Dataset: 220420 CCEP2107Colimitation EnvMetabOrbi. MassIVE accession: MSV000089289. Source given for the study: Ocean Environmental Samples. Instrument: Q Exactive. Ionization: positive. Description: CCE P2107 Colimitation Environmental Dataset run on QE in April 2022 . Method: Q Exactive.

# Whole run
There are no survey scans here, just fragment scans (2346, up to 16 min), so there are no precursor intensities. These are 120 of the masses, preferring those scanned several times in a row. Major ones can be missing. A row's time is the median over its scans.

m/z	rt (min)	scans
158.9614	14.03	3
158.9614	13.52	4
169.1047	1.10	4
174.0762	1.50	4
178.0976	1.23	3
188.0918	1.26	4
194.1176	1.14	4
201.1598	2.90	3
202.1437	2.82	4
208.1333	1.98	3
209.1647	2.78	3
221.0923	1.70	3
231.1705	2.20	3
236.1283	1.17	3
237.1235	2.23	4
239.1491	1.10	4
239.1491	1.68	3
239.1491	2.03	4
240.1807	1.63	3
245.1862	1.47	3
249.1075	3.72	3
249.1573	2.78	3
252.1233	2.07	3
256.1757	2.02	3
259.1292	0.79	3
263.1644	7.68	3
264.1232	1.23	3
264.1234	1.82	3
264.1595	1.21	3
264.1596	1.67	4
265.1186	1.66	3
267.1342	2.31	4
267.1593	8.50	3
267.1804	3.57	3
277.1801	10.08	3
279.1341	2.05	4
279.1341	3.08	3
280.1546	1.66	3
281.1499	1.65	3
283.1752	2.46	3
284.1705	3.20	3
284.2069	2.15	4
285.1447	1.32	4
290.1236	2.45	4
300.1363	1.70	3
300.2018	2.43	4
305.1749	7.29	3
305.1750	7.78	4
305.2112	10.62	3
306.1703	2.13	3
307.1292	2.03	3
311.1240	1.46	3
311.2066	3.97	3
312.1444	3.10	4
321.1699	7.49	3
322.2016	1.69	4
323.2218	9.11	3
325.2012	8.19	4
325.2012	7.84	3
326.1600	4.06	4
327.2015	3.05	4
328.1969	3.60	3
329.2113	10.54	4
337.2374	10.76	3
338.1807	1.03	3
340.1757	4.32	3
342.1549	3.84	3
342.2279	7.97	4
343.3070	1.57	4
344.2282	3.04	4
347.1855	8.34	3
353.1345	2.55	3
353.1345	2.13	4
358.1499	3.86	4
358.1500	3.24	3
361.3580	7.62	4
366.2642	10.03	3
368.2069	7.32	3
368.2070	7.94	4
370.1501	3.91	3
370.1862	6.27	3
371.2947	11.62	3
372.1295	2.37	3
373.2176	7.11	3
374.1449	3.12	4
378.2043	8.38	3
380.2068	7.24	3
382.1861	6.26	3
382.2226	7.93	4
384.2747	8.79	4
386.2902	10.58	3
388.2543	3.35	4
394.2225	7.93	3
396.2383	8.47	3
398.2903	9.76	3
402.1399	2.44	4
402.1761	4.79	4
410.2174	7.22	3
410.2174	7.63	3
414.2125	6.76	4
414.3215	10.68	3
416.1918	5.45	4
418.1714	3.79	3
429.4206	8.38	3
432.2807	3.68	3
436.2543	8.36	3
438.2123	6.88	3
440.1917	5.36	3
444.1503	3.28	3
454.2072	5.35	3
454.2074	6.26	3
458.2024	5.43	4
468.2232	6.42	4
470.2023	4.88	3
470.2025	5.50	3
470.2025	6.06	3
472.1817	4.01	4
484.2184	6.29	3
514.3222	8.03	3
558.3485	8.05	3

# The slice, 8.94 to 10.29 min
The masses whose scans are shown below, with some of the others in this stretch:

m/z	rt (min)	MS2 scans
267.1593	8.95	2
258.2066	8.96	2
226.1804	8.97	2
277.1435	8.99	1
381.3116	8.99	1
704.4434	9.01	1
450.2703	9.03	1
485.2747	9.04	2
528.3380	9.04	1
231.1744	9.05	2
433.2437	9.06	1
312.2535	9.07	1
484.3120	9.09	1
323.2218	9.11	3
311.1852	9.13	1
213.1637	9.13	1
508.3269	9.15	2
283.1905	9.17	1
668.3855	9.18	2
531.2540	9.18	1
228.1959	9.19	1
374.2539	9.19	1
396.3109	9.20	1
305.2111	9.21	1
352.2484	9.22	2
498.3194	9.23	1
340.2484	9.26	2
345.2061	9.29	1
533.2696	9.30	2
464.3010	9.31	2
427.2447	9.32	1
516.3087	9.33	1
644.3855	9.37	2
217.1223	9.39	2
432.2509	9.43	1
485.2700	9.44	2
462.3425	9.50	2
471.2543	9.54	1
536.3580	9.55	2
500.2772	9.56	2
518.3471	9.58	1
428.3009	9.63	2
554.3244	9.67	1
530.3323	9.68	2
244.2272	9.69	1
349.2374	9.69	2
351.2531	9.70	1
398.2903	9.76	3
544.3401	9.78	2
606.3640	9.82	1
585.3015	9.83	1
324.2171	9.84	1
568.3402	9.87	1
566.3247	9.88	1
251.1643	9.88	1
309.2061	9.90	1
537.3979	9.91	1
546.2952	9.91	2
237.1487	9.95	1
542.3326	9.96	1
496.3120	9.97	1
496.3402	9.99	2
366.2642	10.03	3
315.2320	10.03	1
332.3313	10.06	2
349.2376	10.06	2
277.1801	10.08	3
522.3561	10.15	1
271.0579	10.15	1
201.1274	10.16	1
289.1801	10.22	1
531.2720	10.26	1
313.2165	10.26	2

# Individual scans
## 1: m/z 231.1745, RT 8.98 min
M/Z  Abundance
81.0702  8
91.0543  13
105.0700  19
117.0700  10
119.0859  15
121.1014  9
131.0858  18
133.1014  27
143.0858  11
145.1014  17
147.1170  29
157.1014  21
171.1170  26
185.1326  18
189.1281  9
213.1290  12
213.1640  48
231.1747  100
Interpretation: Ion formula C16H23O+; adduct and structure open.
Assigned peaks: m/z 231.1747 C16H23O+ precursor | m/z 213.1640 C16H21+ (loss of H2O) | m/z 189.1281 C13H17O+ (loss of C3H6) | m/z 185.1326 C14H17+ (loss of C2H6O) | m/z 171.1170 C13H15+ (loss of C3H8O) | m/z 157.1014 C12H13+ (loss of C4H10O) | m/z 147.1170 C11H15+ (loss of C5H8O) | m/z 145.1014 C11H13+ (loss of C5H10O) | m/z 143.0858 C11H11+ (loss of C5H12O) | m/z 133.1014 C10H13+ (loss of C6H10O) | m/z 131.0858 C10H11+ | m/z 121.1014 C9H13+ | m/z 119.0859 C9H11+ | m/z 117.0700 C9H9+ | m/z 105.0700 C8H9+ | m/z 91.0543 C7H7+ | m/z 81.0702 C6H9+

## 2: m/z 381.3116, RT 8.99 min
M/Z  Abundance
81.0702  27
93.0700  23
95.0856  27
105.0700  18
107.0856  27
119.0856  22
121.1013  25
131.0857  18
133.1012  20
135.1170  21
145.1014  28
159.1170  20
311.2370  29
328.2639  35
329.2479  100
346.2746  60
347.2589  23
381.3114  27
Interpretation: Best ion formula, uncertain: C22H41N2O3+. The call may need more than this one scan.
Assigned peaks: m/z 381.3114 C22H41N2O3+ precursor | m/z 346.2746 C22H36NO2+ (loss of H2O + NH3) | m/z 328.2639 C22H34NO+ (loss of 2 H2O + NH3) | m/z 159.1170 C12H15+ | m/z 145.1014 C11H13+ | m/z 135.1170 C10H15+ | m/z 133.1012 C10H13+ | m/z 131.0857 C10H11+ | m/z 121.1013 C9H13+ | m/z 119.0856 C9H11+ | m/z 107.0856 C8H11+ | m/z 105.0700 C8H9+ | m/z 95.0856 C7H11+ | m/z 93.0700 C7H9+ | m/z 81.0702 C6H9+

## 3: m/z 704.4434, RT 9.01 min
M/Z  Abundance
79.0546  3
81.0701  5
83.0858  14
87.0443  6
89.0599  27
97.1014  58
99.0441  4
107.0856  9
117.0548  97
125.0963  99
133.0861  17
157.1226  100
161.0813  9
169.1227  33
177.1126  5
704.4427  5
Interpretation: Likely formula C32H62O15 ([M+NH4]+, ion C32H66NO15+).
Assigned peaks: m/z 704.4427 C32H66NO15+ precursor | m/z 177.1126 C8H17O4+ | m/z 169.1227 C10H17O2+ | m/z 161.0813 C7H13O4+ | m/z 157.1226 C9H17O2+ | m/z 133.0861 C6H13O3+ | m/z 125.0963 C8H13O+ | m/z 117.0548 C5H9O3+ | m/z 107.0856 C8H11+ | m/z 97.1014 C7H13+ | m/z 89.0599 C4H9O2+ | m/z 87.0443 C4H7O2+ | m/z 83.0858 C6H11+ | m/z 81.0701 C6H9+

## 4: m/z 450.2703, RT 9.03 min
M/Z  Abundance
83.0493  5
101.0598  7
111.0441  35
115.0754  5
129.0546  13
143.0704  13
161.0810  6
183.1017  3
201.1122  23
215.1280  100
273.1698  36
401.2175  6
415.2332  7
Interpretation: Likely formula C21H36O9 ([M+NH4]+, ion C21H40NO9+).
Assigned peaks: m/z 415.2332 C21H35O8+ (loss of H2O + NH3) | m/z 401.2175 C20H33O8+ | m/z 273.1698 C14H25O5+ | m/z 215.1280 C11H19O4+ | m/z 201.1122 C10H17O4+ | m/z 161.0810 C7H13O4+ | m/z 143.0704 C7H11O3+ | m/z 129.0546 C6H9O3+ | m/z 115.0754 C6H11O2+ | m/z 111.0441 C6H7O2+ | m/z 101.0598 C5H9O2+ | m/z 83.0493 C5H7O+

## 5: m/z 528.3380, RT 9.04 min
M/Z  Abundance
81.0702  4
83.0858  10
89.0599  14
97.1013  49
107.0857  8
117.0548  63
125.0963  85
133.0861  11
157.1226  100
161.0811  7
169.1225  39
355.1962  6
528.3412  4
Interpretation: Likely formula C24H46O11 ([M+NH4]+, ion C24H50NO11+).
Assigned peaks: m/z 528.3412 C24H50NO11+ precursor | m/z 355.1962 C15H31O9+ | m/z 169.1225 C10H17O2+ | m/z 161.0811 C7H13O4+ | m/z 157.1226 C9H17O2+ | m/z 133.0861 C6H13O3+ | m/z 125.0963 C8H13O+ | m/z 117.0548 C5H9O3+ | m/z 107.0857 C8H11+ | m/z 97.1013 C7H13+ | m/z 89.0599 C4H9O2+ | m/z 83.0858 C6H11+

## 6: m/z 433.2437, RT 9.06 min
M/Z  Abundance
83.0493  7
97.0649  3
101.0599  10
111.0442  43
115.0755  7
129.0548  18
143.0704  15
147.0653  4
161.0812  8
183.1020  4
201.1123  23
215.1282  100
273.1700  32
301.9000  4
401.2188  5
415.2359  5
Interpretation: Appears at about the same time as scan 4, and the two masses fit one molecule, C21H36O9, as [M+NH4]+ there and [M+H]+ here. That would make the ion C21H37O9+.
Assigned peaks: m/z 273.1700 C14H25O5+ | m/z 215.1282 C11H19O4+ | m/z 201.1123 C10H17O4+ | m/z 183.1020 C10H15O3+ | m/z 161.0812 C7H13O4+ | m/z 147.0653 C6H11O4+ | m/z 143.0704 C7H11O3+ | m/z 129.0548 C6H9O3+ | m/z 115.0755 C6H11O2+ | m/z 111.0442 C6H7O2+ | m/z 101.0599 C5H9O2+ | m/z 83.0493 C5H7O+

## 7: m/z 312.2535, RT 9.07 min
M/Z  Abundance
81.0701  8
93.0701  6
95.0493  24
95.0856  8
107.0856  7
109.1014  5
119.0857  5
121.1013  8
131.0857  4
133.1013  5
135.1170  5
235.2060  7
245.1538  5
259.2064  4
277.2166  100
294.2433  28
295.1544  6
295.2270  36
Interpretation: Ion formula C18H34NO3+; adduct and structure open.
Assigned peaks: m/z 295.2270 C18H31O3+ (loss of NH3) | m/z 294.2433 C18H32NO2+ (loss of H2O) | m/z 277.2166 C18H29O2+ (loss of H2O + NH3) | m/z 235.2060 C16H27O+ (loss of C2H7NO2) | m/z 135.1170 C10H15+ | m/z 133.1013 C10H13+ | m/z 121.1013 C9H13+ | m/z 119.0857 C9H11+ | m/z 109.1014 C8H13+ | m/z 107.0856 C8H11+ | m/z 95.0856 C7H11+ | m/z 95.0493 C6H7O+ | m/z 93.0701 C7H9+ | m/z 81.0701 C6H9+

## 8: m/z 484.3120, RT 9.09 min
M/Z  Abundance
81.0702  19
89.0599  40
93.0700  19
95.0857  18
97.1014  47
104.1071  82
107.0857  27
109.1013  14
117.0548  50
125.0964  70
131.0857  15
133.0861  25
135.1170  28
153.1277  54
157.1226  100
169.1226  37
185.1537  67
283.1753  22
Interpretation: Ion formula C22H46NO10+; adduct and structure open.
Assigned peaks: m/z 283.1753 C12H27O7+ | m/z 185.1537 C11H21O2+ | m/z 169.1226 C10H17O2+ | m/z 157.1226 C9H17O2+ | m/z 153.1277 C10H17O+ | m/z 135.1170 C10H15+ | m/z 133.0861 C6H13O3+ | m/z 131.0857 C10H11+ | m/z 125.0964 C8H13O+ | m/z 117.0548 C5H9O3+ | m/z 109.1013 C8H13+ | m/z 107.0857 C8H11+ | m/z 97.1014 C7H13+ | m/z 95.0857 C7H11+ | m/z 93.0700 C7H9+ | m/z 89.0599 C4H9O2+ | m/z 81.0702 C6H9+

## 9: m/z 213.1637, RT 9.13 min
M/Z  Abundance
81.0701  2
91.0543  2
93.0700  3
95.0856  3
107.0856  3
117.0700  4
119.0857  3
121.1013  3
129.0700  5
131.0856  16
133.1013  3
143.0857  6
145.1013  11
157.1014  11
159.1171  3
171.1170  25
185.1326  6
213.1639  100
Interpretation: Ion formula C16H21+; adduct and structure open.
Assigned peaks: m/z 213.1639 C16H21+ precursor | m/z 185.1326 C14H17+ (loss of C2H4) | m/z 171.1170 C13H15+ (loss of C3H6) | m/z 159.1171 C12H15+ (loss of C4H6) | m/z 157.1014 C12H13+ (loss of C4H8) | m/z 145.1013 C11H13+ (loss of C5H8) | m/z 143.0857 C11H11+ (loss of C5H10) | m/z 133.1013 C10H13+ (loss of C6H8) | m/z 131.0856 C10H11+ (loss of C6H10) | m/z 129.0700 C10H9+ (loss of C6H12) | m/z 121.1013 C9H13+ (loss of C7H8) | m/z 119.0857 C9H11+ (loss of C7H10) | m/z 117.0700 C9H9+ (loss of C7H12) | m/z 107.0856 C8H11+ | m/z 95.0856 C7H11+ | m/z 93.0700 C7H9+ | m/z 91.0543 C7H7+ | m/z 81.0701 C6H9+

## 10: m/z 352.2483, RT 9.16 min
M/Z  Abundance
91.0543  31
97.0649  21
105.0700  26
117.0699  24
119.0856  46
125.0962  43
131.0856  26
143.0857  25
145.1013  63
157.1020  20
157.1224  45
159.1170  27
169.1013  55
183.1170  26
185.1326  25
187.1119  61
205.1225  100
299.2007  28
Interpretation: Likely formula C20H30O4 ([M+NH4]+, ion C20H34NO4+).
Assigned peaks: m/z 299.2007 C20H27O2+ (loss of 2 H2O + NH3) | m/z 205.1225 C13H17O2+ | m/z 187.1119 C13H15O+ | m/z 185.1326 C14H17+ | m/z 183.1170 C14H15+ | m/z 169.1013 C13H13+ | m/z 159.1170 C12H15+ | m/z 157.1224 C9H17O2+ | m/z 157.1020 C12H13+ | m/z 145.1013 C11H13+ | m/z 143.0857 C11H11+ | m/z 131.0856 C10H11+ | m/z 125.0962 C8H13O+ | m/z 119.0856 C9H11+ | m/z 117.0699 C9H9+ | m/z 105.0700 C8H9+ | m/z 97.0649 C6H9O+ | m/z 91.0543 C7H7+

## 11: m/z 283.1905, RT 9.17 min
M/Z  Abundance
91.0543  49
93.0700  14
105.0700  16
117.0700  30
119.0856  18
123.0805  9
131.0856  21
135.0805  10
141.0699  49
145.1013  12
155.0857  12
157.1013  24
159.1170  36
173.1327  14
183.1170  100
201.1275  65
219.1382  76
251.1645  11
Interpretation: Likely formula C16H26O4 ([M+H]+, ion C16H27O4+).
Assigned peaks: m/z 251.1645 C15H23O3+ (loss of CH4O) | m/z 219.1382 C14H19O2+ | m/z 201.1275 C14H17O+ | m/z 183.1170 C14H15+ | m/z 173.1327 C13H17+ | m/z 155.0857 C12H11+ | m/z 145.1013 C11H13+ | m/z 141.0699 C11H9+ | m/z 135.0805 C9H11O+ | m/z 131.0856 C10H11+ | m/z 123.0805 C8H11O+ | m/z 119.0856 C9H11+ | m/z 117.0700 C9H9+ | m/z 105.0700 C8H9+ | m/z 93.0700 C7H9+ | m/z 91.0543 C7H7+

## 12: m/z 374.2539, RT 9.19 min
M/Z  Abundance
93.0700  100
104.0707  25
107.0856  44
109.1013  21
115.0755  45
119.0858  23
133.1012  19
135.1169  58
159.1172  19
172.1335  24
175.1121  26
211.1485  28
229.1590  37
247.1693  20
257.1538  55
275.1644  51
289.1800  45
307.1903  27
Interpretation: Ion formula C19H36NO6+; adduct and structure open.
Assigned peaks: m/z 307.1903 C18H27O4+ | m/z 289.1800 C18H25O3+ | m/z 275.1644 C17H23O3+ | m/z 257.1538 C17H21O2+ | m/z 247.1693 C16H23O2+ | m/z 229.1590 C16H21O+ | m/z 211.1485 C16H19+ | m/z 175.1121 C12H15O+ | m/z 172.1335 C9H18NO2+ | m/z 159.1172 C12H15+ | m/z 135.1169 C10H15+ | m/z 133.1012 C10H13+ | m/z 119.0858 C9H11+ | m/z 115.0755 C6H11O2+ | m/z 109.1013 C8H13+ | m/z 107.0856 C8H11+ | m/z 93.0700 C7H9+

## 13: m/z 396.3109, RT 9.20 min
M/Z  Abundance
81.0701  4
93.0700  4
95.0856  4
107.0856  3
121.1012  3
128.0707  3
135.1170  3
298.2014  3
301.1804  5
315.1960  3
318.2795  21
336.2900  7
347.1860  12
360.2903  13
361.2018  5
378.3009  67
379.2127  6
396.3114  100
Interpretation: Ion formula C23H42NO4+; adduct and structure open.
Assigned peaks: m/z 396.3114 C23H42NO4+ precursor | m/z 378.3009 C23H40NO3+ (loss of H2O) | m/z 360.2903 C23H38NO2+ (loss of 2 H2O) | m/z 336.2900 C21H38NO2+ (loss of C2H4O2) | m/z 318.2795 C21H36NO+ (loss of C2H6O3) | m/z 298.2014 C16H28NO4+ (loss of C7H14) | m/z 135.1170 C10H15+ | m/z 128.0707 C6H10NO2+ | m/z 121.1012 C9H13+ | m/z 107.0856 C8H11+ | m/z 95.0856 C7H11+ | m/z 93.0700 C7H9+ | m/z 81.0701 C6H9+

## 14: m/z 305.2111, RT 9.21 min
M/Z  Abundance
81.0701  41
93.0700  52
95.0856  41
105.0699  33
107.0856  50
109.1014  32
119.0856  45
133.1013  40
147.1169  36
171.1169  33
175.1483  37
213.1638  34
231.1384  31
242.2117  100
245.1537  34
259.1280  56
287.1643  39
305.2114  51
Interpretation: Ion formula C19H29O3+; adduct and structure open.
Assigned peaks: m/z 305.2114 C19H29O3+ precursor | m/z 245.1537 C16H21O2+ (loss of C3H8O) | m/z 231.1384 C15H19O2+ (loss of C4H10O) | m/z 213.1638 C16H21+ (loss of C3H8O3) | m/z 175.1483 C13H19+ | m/z 171.1169 C13H15+ | m/z 147.1169 C11H15+ | m/z 133.1013 C10H13+ | m/z 119.0856 C9H11+ | m/z 109.1014 C8H13+ | m/z 107.0856 C8H11+ | m/z 105.0699 C8H9+ | m/z 95.0856 C7H11+ | m/z 93.0700 C7H9+ | m/z 81.0701 C6H9+

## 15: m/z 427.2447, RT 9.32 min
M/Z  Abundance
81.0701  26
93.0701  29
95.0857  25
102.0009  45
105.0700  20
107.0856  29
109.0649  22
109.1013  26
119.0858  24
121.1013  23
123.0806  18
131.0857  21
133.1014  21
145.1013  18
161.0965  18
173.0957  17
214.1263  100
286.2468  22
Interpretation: Best ion formula, uncertain: C21H35N2O7+. Another ion of the same compound would help confirm this.
Assigned peaks: m/z 173.0957 C12H13O+ | m/z 161.0965 C11H13O+ | m/z 145.1013 C11H13+ | m/z 133.1014 C10H13+ | m/z 131.0857 C10H11+ | m/z 123.0806 C8H11O+ | m/z 121.1013 C9H13+ | m/z 119.0858 C9H11+ | m/z 109.1013 C8H13+ | m/z 109.0649 C7H9O+ | m/z 107.0856 C8H11+ | m/z 105.0700 C8H9+ | m/z 95.0857 C7H11+ | m/z 93.0701 C7H9+ | m/z 81.0701 C6H9+

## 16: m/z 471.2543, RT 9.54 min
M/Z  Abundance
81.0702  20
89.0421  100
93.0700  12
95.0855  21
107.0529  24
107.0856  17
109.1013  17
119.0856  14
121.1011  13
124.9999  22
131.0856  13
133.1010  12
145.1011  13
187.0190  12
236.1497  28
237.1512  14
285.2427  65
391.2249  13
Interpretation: Fragments with one fitting formula: 145.1011 C11H13+, 133.1010 C10H13+, 131.0856 C10H11+, 121.1011 C9H13+, 119.0856 C9H11+, 109.1013 C8H13+, 107.0856 C8H11+, 95.0855 C7H11+, 93.0700 C7H9+, 81.0702 C6H9+. No formula scored well. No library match.

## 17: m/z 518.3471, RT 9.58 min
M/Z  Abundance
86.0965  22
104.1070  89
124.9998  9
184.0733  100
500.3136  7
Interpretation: Fragments with one fitting formula: 104.1070 C5H14NO+, 86.0965 C5H12N+. Formula candidates: C30H48NO6+, score 0.35. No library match.

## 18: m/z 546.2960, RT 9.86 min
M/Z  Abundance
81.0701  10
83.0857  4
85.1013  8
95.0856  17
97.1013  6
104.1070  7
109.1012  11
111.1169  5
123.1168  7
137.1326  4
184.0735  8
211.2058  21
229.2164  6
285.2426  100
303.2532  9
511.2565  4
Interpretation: Tentatively the lipid SQMG 14:0 (C23H44O11S, [M+NH4]+).
Assigned peaks: m/z 303.2532 C17H35O4+ | m/z 285.2426 C17H33O3+ | m/z 229.2164 C14H29O2+ | m/z 211.2058 C14H27O+ | m/z 123.1168 C9H15+ | m/z 111.1169 C8H15+ | m/z 109.1012 C8H13+ | m/z 97.1013 C7H13+ | m/z 95.0856 C7H11+ | m/z 85.1013 C6H13+ | m/z 83.0857 C6H11+ | m/z 81.0701 C6H9+

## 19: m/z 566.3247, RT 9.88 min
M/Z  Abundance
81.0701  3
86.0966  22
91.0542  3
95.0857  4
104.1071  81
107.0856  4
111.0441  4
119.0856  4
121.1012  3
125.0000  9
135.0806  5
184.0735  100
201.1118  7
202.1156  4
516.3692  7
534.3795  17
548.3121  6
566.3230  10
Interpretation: Tentatively the lipid LPC 22:7 (C30H48NO7P, [M+H]+).
Assigned peaks: m/z 566.3230 C30H49NO7P+ precursor | m/z 201.1118 C10H17O4+ | m/z 184.0735 C5H15NO4P+ | m/z 135.0806 C9H11O+ | m/z 125.0000 C2H6O4P+ | m/z 111.0441 C6H7O2+ | m/z 104.1071 C5H14NO+ | m/z 95.0857 C7H11+ | m/z 86.0966 C5H12N+

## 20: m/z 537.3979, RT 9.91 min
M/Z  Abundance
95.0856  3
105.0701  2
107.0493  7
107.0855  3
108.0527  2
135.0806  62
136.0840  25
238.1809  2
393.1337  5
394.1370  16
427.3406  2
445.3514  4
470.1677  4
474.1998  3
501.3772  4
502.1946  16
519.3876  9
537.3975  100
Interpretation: Best ion formula, uncertain: C31H54NO6+. The selected precursor is its M+1 isotope peak.

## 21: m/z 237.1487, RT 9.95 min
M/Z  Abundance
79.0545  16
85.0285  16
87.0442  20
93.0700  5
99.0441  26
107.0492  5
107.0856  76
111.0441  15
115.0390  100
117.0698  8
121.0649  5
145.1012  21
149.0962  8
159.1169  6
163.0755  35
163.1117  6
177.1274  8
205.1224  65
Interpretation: Tentatively the lipid FA 13:4;O methyl ester (C14H20O3, [M+H]+).
Assigned peaks: m/z 205.1224 C13H17O2+ (loss of CH4O) | m/z 177.1274 C12H17O+ (loss of C2H4O2) | m/z 163.1117 C11H15O+ (loss of C3H6O2) | m/z 163.0755 C10H11O2+ (loss of C4H10O) | m/z 159.1169 C12H15+ (loss of C2H6O3) | m/z 149.0962 C10H13O+ (loss of C4H8O2) | m/z 145.1012 C11H13+ (loss of C3H8O3) | m/z 121.0649 C8H9O+ | m/z 117.0698 C9H9+ | m/z 115.0390 C5H7O3+ | m/z 111.0441 C6H7O2+ | m/z 107.0856 C8H11+ | m/z 107.0492 C7H7O+ | m/z 99.0441 C5H7O2+ | m/z 93.0700 C7H9+ | m/z 87.0442 C4H7O2+ | m/z 85.0285 C4H5O2+ | m/z 79.0545 C6H7+

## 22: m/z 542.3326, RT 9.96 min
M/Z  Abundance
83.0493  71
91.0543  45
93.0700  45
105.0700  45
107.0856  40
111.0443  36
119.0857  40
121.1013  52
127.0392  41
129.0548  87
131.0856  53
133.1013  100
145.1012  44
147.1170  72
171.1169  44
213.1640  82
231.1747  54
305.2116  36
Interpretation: Formula candidates: C28H48NO9+, score 0.85. If C28H48NO9+: assigned ions: 305.2116 C19H29O3+, 231.1747 C16H23O+, 213.1640 C16H21+, 171.1169 C13H15+, 147.1170 C11H15+, 145.1012 C11H13+, 133.1013 C10H13+, 131.0856 C10H11+, 129.0548 C6H9O3+, 127.0392 C6H7O3+, 121.1013 C9H13+, 119.0857 C9H11+, 111.0443 C6H7O2+, 107.0856 C8H11+, 105.0700 C8H9+, 93.0700 C7H9+, 91.0543 C7H7+, 83.0493 C5H7O+. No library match.

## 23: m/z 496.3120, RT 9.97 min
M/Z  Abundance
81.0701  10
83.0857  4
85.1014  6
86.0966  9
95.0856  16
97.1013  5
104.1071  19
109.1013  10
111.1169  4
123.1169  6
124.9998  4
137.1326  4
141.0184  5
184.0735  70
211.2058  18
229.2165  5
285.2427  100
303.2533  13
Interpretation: Fragments with one fitting formula: 123.1169 C9H15+, 109.1013 C8H13+, 104.1071 C5H14NO+, 97.1013 C7H13+, 95.0856 C7H11+, 86.0966 C5H12N+, 85.1014 C6H13+, 81.0701 C6H9+. No formula scored well. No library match.

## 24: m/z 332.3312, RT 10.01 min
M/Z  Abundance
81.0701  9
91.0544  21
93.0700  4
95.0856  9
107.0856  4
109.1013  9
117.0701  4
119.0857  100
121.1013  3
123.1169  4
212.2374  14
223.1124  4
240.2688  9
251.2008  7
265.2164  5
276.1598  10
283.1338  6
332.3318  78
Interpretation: Ion formula C23H42N+; adduct and structure open. This scan alone may not settle the call.
Assigned peaks: m/z 332.3318 C23H42N+ precursor | m/z 240.2688 C16H34N+ (loss of C7H8) | m/z 212.2374 C14H30N+ | m/z 119.0857 C9H11+ | m/z 109.1013 C8H13+ | m/z 107.0856 C8H11+ | m/z 95.0856 C7H11+ | m/z 93.0700 C7H9+ | m/z 91.0544 C7H7+ | m/z 81.0701 C6H9+

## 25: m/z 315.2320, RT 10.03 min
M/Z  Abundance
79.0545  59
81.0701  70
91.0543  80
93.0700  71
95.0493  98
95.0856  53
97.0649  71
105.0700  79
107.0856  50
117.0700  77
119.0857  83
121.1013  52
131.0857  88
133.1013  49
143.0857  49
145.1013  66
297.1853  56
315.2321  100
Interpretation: Tentatively the lipid FA 20:5;O methyl ester (C21H32O3, [M+H-H2O]+).
Assigned peaks: m/z 315.2321 C21H31O2+ precursor | m/z 145.1013 C11H13+ | m/z 143.0857 C11H11+ | m/z 133.1013 C10H13+ | m/z 131.0857 C10H11+ | m/z 121.1013 C9H13+ | m/z 119.0857 C9H11+ | m/z 117.0700 C9H9+ | m/z 107.0856 C8H11+ | m/z 105.0700 C8H9+ | m/z 97.0649 C6H9O+ | m/z 95.0856 C7H11+ | m/z 95.0493 C6H7O+ | m/z 93.0700 C7H9+ | m/z 91.0543 C7H7+ | m/z 81.0701 C6H9+ | m/z 79.0545 C6H7+

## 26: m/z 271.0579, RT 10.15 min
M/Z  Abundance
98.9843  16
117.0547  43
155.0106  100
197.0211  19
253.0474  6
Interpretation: Formula candidates: C8H16O8P+, score 0.71; C13H12NaO5+, score 0.25. Top candidate: [M+H]+ of C8H15O8P. If C8H16O8P+: fragments: 253.0474 C8H14O7P+, 197.0211 C5H10O6P+, 155.0106 C3H8O5P+, 117.0547 C5H9O3+, 98.9843 H4O4P+. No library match.

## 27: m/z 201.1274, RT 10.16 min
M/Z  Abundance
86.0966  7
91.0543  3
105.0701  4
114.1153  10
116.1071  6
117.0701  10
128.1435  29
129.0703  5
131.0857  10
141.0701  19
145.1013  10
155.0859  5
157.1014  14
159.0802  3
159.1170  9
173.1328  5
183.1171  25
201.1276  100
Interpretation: Mass differences fit H2O to 183.1171, CO to 173.1328, C2H2O to 159.1170, C2H6O to 155.0859. Fragments with one fitting formula: 173.1328 C13H17+, 159.1170 C12H15+, 159.0802 C11H11O+, 157.1014 C12H13+, 155.0859 C12H11+, 145.1013 C11H13+, 141.0701 C11H9+, 131.0857 C10H11+, 129.0703 C10H9+, 128.1435 C8H18N+, 117.0701 C9H9+, 105.0701 C8H9+, 91.0543 C7H7+. No formula scored well. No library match.

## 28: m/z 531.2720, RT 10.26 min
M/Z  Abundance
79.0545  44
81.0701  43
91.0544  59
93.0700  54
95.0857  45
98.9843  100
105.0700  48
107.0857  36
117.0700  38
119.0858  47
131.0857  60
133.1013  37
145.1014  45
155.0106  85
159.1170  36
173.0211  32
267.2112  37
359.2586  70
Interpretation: Tentatively the lipid LPG 20:5 (C26H43O9P, [M+H]+).
Assigned peaks: m/z 359.2586 C23H35O3+ | m/z 267.2112 C20H27+ | m/z 173.0211 C3H10O6P+ | m/z 159.1170 C12H15+ | m/z 155.0106 C3H8O5P+ | m/z 145.1014 C11H13+ | m/z 133.1013 C10H13+ | m/z 131.0857 C10H11+ | m/z 119.0858 C9H11+ | m/z 117.0700 C9H9+ | m/z 107.0857 C8H11+ | m/z 105.0700 C8H9+ | m/z 98.9843 H4O4P+ | m/z 95.0857 C7H11+ | m/z 93.0700 C7H9+ | m/z 91.0544 C7H7+ | m/z 81.0701 C6H9+ | m/z 79.0545 C6H7+

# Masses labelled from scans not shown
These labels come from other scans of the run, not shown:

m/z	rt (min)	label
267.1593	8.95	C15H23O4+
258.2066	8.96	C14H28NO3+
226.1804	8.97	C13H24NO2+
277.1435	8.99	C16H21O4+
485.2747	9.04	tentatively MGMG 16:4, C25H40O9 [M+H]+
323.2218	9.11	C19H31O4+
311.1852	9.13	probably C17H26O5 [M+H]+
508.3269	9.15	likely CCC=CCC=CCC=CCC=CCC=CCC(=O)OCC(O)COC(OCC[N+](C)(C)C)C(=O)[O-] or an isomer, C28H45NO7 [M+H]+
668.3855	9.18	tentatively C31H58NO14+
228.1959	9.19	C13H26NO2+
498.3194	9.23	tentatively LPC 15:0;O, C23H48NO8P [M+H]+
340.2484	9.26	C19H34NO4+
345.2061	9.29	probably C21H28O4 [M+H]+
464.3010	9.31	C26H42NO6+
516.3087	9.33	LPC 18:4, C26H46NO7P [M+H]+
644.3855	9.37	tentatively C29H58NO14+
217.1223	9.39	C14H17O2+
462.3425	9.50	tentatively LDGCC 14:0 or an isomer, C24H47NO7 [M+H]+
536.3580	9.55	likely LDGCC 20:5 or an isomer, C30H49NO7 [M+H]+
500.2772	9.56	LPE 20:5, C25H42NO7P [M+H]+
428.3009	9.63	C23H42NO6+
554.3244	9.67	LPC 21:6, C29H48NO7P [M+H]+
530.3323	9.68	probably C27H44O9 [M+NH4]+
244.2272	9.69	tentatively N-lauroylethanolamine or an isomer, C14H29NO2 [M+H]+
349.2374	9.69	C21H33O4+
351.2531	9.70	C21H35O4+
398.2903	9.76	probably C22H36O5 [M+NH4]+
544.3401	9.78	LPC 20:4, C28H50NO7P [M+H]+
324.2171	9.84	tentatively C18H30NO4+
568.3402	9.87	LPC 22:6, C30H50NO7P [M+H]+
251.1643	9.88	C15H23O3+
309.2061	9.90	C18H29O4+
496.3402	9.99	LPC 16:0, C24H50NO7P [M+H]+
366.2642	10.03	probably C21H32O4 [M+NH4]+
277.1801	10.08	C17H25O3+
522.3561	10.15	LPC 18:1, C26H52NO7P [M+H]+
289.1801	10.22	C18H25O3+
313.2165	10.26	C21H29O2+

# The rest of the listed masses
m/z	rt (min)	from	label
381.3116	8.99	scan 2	tentatively C22H41N2O3+
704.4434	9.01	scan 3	probably C32H62O15 [M+NH4]+
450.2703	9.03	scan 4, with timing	probably [M+NH4]+ of the molecule that gives 433.2437 (C21H36O9)
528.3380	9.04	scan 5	probably C24H46O11 [M+NH4]+
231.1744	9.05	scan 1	C16H23O+
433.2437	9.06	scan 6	probably C21H36O9 [M+H]+
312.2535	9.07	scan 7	C18H34NO3+
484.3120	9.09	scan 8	C22H46NO10+
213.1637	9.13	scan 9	C16H21+
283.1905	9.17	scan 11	probably C16H26O4 [M+H]+
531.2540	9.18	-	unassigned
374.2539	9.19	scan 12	C19H36NO6+
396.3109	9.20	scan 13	C23H42NO4+
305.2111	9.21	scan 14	C19H29O3+
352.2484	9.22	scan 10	probably C20H30O4 [M+NH4]+
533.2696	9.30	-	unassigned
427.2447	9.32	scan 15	tentatively C21H35N2O7+
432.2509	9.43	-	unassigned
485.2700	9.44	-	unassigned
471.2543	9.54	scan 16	unassigned
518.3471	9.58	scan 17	unassigned
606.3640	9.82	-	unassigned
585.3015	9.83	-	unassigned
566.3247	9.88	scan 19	tentatively LPC 22:7, C30H48NO7P [M+H]+
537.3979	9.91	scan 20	perhaps an isotope peak of C31H54NO6+
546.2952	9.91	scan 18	tentatively SQMG 14:0, C23H44O11S [M+NH4]+
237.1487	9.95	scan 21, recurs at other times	tentatively FA 13:4;O methyl ester, C14H20O3 [M+H]+ (perhaps background, or a peak's tail)
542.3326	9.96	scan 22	unassigned
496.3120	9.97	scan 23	unassigned
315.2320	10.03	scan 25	tentatively FA 20:5;O methyl ester, C21H32O3 [M+H-H2O]+
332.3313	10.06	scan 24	probably C23H42N+
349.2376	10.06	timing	probably [M+H]+ of the molecule that gives 366.2642 (C21H32O4)
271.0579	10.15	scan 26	unassigned
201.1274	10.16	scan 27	unassigned
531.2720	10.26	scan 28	tentatively LPG 20:5, C26H43O9P [M+H]+

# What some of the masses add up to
- At 9.06 min, 2 masses probably come from one molecule, C21H36O9: 433.2437 [M+H]+ and 450.2703 [M+NH4]+.
- At 10.03 min, 2 masses probably come from one molecule, C21H32O4: 366.2642 [M+NH4]+ and 349.2376 [M+H]+.